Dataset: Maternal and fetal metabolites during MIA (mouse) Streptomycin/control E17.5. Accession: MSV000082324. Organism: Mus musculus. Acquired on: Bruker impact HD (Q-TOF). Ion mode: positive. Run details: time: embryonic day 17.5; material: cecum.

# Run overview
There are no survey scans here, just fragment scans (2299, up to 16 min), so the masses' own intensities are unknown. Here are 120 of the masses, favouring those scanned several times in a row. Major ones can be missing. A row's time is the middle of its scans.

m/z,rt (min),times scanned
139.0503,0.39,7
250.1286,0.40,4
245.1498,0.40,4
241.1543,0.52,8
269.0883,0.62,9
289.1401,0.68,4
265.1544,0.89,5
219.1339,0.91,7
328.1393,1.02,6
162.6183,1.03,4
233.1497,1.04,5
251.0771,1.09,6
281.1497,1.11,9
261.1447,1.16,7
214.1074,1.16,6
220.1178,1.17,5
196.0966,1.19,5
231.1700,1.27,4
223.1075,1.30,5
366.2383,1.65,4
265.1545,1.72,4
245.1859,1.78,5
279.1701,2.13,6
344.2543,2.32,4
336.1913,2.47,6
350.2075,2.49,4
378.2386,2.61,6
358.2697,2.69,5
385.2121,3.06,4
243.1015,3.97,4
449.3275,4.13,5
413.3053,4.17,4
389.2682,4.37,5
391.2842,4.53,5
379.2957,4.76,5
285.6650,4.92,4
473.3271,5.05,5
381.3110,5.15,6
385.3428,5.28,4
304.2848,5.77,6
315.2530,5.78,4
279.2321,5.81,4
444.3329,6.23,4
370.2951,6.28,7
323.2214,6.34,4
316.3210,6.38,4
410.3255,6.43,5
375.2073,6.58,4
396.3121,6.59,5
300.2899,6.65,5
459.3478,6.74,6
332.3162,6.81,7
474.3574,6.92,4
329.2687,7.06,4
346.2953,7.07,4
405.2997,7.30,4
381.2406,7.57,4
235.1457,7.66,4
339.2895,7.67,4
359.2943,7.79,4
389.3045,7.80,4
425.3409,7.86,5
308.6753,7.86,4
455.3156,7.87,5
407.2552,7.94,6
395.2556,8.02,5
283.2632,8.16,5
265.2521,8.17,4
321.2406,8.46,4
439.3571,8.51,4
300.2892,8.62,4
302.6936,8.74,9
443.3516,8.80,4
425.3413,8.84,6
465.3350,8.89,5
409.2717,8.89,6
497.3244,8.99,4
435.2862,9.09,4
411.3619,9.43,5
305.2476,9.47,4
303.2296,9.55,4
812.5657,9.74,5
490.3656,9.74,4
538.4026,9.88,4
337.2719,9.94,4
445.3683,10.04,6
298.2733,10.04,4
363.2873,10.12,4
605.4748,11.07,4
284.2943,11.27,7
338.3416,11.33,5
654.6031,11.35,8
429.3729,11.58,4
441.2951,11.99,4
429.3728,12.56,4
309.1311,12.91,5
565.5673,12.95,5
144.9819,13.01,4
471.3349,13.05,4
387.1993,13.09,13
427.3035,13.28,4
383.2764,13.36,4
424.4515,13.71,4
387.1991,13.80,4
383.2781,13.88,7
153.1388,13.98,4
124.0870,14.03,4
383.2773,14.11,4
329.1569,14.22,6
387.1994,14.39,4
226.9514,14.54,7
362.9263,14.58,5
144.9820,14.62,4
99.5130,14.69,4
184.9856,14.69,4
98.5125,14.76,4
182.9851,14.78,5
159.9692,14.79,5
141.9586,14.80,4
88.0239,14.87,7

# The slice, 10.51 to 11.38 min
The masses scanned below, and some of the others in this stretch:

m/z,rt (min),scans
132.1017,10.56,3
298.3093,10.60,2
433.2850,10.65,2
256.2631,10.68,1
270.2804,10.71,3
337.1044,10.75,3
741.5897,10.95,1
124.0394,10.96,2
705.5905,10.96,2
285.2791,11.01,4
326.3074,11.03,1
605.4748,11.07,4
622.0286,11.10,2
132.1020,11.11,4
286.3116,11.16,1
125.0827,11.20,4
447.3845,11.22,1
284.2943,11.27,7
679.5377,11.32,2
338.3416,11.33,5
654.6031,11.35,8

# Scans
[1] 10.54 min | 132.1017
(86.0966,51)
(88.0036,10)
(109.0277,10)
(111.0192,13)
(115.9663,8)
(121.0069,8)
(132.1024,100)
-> Tentatively Leucine, CC(C)CC(N)C(=O)O or a related isomer (C6H13NO2, [M+H]+). (p = 0.58). Class: Carboxylic acids and derivatives. This scan alone may not settle the call.
Fragment ions:
  132.1024 C6H14NO2+ (precursor)
  86.0966 C5H12N+ (CH2O2 lost)

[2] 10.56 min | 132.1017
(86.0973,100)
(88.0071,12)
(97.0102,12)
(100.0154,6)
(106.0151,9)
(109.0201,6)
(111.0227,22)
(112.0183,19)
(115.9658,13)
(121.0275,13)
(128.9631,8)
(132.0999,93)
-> Low-mass fragments fit 86.0973 C5H12N+. Often a marker: 86.0973 (leucine or isoleucine immonium); isomers are possible. Ranked ion formulas (unconfirmed): C6H14NO2+, score 0.11.

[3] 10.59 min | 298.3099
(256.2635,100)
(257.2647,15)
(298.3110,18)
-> C19H40NO+; most likely C19H39NO as [M+H]+. No structure assigned. (p = 0.91). Class: Fatty Acyls. This scan alone may not settle the call.
Fragment ions:
  298.3110 C19H40NO+ (precursor)
  256.2635 C16H34NO+ (C3H6 lost)

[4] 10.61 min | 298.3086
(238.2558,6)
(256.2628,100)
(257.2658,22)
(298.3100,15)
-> C19H40NO+; most likely C19H39NO as [M+H]+. No structure assigned. This scan alone may not settle the call. (p = 0.83).
Fragment ions:
  298.3100 C19H40NO+ (precursor)
  256.2628 C16H34NO+ (C3H6 lost)

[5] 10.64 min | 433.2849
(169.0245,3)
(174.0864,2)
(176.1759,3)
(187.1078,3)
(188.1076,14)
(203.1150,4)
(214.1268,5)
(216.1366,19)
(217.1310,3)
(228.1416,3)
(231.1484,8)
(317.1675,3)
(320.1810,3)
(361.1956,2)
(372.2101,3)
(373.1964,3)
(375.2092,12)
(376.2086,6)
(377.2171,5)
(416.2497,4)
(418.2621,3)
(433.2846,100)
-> Likely CCOc1ccc2c(c1)C(C)=CC(C)(C)N2c1cc(OCC)cc2c1NC(C)(C)C=C2C (C28H36N2O2, [M+H]+).

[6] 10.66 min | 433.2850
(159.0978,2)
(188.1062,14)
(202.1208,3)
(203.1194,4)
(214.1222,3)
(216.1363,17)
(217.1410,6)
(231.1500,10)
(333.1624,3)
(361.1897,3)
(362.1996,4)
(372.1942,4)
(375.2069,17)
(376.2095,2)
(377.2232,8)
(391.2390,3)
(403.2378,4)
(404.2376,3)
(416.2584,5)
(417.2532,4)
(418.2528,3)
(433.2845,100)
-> [M+H]+ of C28H36N2O2; best candidate, uncertain: CCOc1ccc2c(c1)C(C)=CC(C)(C)N2c1cc(OCC)cc2c1NC(C)(C)C=C2C. (p = 0.70).
Fragment ions:
  433.2845 C28H37N2O2+ (precursor)
  417.2532 C27H33N2O2+ (CH4 lost)
  416.2584 C28H34NO2+ (NH3 lost)
  403.2378 C26H31N2O2+ (C2H6 lost)
  391.2390 C25H31N2O2+ (C3H6 lost)
  377.2232 C24H29N2O2+ (C4H8 lost)
  375.2069 C24H27N2O2+ (C4H10 lost)
  361.1897 C23H25N2O2+ (C5H12 lost)
  333.1624 C21H21N2O2+
  231.1500 C14H19N2O+
  214.1222 C14H16NO+
  203.1194 C12H15N2O+
  188.1062 C12H14NO+
Possible structures for C28H36N2O2 [M+H]+ (probability):
  CCOc1ccc2c(c1)C(C)=CC(C)(C)N2c1cc(OCC)cc2c1NC(C)(C)C=C2C, p=0.70
  something else, p=0.30

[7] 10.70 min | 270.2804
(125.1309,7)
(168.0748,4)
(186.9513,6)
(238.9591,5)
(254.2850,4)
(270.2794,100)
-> Ion formula probably C17H36NO+.

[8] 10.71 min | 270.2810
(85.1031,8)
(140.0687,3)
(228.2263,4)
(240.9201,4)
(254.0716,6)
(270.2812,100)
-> Ion formula probably C17H36NO+. This scan alone may not settle the call.

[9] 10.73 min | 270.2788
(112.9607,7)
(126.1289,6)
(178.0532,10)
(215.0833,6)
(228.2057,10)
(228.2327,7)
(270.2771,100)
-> Ion formula probably C17H36NO+. This scan alone may not settle the call.

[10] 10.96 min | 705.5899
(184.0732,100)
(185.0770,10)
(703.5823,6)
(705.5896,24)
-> SM 34:0;O2, C39H81N2O6P, [M+H]+; sphingomyelin by its class-specific fragments. Sum composition; the individual chains are not resolved.
Fragment ions:
  705.5896 C39H82N2O6P+ (precursor)
  184.0732 C5H15NO4P+

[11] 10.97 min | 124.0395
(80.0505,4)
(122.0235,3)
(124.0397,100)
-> C6H6NO2+; most likely C6H5NO2 as [M+H]+. No structure assigned. This scan alone may not settle the call. (p = 0.77).
Fragment ions:
  124.0397 C6H6NO2+ (precursor)
  80.0505 C5H6N+ (CO2 lost)
Possible structures for C6H5NO2 [M+H]+ (probability):
  nicotinic acid, O=C(O)c1cccnc1, p=0.27
  something else, p=0.73

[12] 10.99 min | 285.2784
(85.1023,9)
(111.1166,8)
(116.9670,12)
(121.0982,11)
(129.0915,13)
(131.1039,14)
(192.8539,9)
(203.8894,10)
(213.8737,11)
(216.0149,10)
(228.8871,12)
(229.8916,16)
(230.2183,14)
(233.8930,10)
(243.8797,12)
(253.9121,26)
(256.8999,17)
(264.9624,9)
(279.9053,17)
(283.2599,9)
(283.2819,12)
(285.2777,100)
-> Ion formula probably C18H37O2+. This scan alone may not settle the call. Some main peaks are unassigned, so the spectrum may be mixed.

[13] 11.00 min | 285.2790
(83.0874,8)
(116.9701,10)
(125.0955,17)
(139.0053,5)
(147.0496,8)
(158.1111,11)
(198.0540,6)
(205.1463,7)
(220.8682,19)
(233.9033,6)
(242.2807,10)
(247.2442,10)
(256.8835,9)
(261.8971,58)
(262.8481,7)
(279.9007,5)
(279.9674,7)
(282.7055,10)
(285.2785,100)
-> Composition C18H37O2+; not identified further. This scan alone may not settle the call.

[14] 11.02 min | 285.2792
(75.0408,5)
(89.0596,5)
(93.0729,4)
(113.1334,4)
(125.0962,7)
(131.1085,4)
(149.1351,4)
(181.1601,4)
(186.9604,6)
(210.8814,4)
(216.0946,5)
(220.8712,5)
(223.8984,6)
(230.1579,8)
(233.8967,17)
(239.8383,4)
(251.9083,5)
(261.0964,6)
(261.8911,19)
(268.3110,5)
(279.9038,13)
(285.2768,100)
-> Ion formula probably C18H37O2+.

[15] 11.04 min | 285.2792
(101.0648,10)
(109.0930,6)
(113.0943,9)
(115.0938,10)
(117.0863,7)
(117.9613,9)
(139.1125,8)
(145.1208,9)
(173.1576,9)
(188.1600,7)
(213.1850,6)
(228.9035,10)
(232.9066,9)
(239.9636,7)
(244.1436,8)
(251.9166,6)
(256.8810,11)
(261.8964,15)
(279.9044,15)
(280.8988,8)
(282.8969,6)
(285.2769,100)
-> Ion formula probably C18H37O2+.

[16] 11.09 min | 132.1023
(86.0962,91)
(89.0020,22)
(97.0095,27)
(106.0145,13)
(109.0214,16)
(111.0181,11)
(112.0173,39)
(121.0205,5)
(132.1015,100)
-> Composition C6H14NO2+; not identified further. This scan alone may not settle the call.

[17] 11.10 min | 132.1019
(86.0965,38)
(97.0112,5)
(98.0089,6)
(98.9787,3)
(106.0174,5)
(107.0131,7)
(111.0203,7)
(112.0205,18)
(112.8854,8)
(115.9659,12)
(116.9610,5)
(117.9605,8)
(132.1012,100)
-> C6H14NO2+; most likely C6H13NO2 as [M+H]+. No structure assigned.

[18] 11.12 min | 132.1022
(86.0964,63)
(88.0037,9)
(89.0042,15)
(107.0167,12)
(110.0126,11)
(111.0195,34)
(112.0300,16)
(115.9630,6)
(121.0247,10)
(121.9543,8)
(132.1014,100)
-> C6H14NO2+; most likely C6H13NO2 as [M+H]+. No structure assigned.

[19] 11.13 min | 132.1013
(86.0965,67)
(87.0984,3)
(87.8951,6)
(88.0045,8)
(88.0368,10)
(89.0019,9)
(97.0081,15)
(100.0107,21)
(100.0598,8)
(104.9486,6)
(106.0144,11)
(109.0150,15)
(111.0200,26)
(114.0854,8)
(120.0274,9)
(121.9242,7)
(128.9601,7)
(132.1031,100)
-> Ion formula probably C6H14NO2+.

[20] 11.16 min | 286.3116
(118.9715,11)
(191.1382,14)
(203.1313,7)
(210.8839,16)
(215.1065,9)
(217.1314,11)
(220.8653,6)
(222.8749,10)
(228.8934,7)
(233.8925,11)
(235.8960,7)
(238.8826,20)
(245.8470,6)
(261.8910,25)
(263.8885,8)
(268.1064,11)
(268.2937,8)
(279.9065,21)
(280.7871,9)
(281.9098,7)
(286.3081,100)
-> Ion formula probably C18H40NO+. This scan alone may not settle the call. Some main peaks are unassigned, so the spectrum may be mixed.

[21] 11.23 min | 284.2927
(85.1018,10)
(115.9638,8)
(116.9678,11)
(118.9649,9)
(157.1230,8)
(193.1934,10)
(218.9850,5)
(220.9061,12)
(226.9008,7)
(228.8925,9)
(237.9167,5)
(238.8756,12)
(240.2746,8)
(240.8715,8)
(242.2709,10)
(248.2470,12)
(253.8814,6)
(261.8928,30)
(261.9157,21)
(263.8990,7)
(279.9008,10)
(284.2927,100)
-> Ion formula probably C18H38NO+. This scan alone may not settle the call. Some main peaks are unassigned, so the spectrum may be mixed.

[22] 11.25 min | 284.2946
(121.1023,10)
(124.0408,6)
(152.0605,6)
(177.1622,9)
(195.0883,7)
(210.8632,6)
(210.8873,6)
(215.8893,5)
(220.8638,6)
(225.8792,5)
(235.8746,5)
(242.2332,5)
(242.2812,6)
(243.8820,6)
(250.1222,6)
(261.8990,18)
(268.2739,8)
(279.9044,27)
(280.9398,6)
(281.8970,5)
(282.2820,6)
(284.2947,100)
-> Ion formula probably C18H38NO+. This scan alone may not settle the call.

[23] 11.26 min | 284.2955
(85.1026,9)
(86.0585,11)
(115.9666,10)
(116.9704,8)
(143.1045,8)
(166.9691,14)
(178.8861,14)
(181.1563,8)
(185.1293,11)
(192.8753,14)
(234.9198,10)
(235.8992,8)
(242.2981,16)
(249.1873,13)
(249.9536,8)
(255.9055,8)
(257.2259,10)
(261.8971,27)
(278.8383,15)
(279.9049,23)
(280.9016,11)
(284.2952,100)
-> Ion formula probably C18H38NO+. Some main peaks are unassigned, so the spectrum may be mixed.

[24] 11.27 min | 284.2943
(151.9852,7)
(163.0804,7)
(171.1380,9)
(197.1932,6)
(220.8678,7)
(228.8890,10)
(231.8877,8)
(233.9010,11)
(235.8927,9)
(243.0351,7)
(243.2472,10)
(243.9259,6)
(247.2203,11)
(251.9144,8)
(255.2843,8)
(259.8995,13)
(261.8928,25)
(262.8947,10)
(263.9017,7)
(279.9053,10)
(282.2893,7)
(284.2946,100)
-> Ion formula probably C18H38NO+. This scan alone may not settle the call.

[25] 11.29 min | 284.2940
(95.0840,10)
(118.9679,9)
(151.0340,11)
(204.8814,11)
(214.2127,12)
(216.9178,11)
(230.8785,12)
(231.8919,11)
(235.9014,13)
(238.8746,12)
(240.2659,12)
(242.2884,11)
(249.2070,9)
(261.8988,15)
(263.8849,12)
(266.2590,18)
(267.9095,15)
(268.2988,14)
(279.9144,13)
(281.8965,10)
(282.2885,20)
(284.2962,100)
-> Ion formula probably C18H38NO+. Some main peaks are unassigned, so the spectrum may be mixed.

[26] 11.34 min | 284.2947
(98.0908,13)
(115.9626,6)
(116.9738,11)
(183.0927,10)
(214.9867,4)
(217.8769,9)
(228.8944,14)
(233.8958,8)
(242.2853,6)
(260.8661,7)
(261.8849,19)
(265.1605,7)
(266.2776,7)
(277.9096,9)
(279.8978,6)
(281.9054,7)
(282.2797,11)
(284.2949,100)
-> Composition C18H38NO+; not identified further. This scan alone may not settle the call.

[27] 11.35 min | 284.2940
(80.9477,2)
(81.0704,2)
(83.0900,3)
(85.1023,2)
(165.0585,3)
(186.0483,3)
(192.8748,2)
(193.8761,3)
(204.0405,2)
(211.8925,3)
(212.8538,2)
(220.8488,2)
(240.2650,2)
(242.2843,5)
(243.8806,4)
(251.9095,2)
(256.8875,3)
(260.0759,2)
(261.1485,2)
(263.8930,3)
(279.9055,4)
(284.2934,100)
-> Ion formula probably C18H38NO+.

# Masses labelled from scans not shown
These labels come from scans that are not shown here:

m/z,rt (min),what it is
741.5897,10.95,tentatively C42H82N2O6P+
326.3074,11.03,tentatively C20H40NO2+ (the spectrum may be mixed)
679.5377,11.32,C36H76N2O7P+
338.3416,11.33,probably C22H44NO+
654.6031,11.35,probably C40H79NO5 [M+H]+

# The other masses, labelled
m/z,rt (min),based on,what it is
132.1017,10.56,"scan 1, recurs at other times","tentatively Leucine or an isomer, C6H13NO2 [M+H]+ (perhaps background, or a peak's tail)"
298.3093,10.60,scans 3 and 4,probably C19H39NO [M+H]+
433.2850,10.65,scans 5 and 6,"likely CCOc1ccc2c(c1)C(C)=CC(C)(C)N2c1cc(OCC)cc2c1NC(C)(C)C=C2C, C28H36N2O2 [M+H]+, usually a lab contaminant"
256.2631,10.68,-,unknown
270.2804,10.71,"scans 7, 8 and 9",tentatively C17H36NO+
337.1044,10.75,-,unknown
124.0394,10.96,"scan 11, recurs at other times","probably C6H5NO2 [M+H]+ (perhaps background, or a peak's tail)"
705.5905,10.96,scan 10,"SM 34:0;O2, C39H81N2O6P [M+H]+"
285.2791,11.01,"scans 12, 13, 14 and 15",tentatively C18H37O2+ (the spectrum may be mixed)
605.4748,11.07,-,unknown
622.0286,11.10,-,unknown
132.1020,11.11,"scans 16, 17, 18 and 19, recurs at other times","probably C6H13NO2 [M+H]+ (perhaps background, or a peak's tail)"
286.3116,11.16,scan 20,tentatively C18H40NO+ (the spectrum may be mixed)
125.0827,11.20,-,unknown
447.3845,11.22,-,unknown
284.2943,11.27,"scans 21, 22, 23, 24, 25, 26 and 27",tentatively C18H38NO+ (the spectrum may be mixed)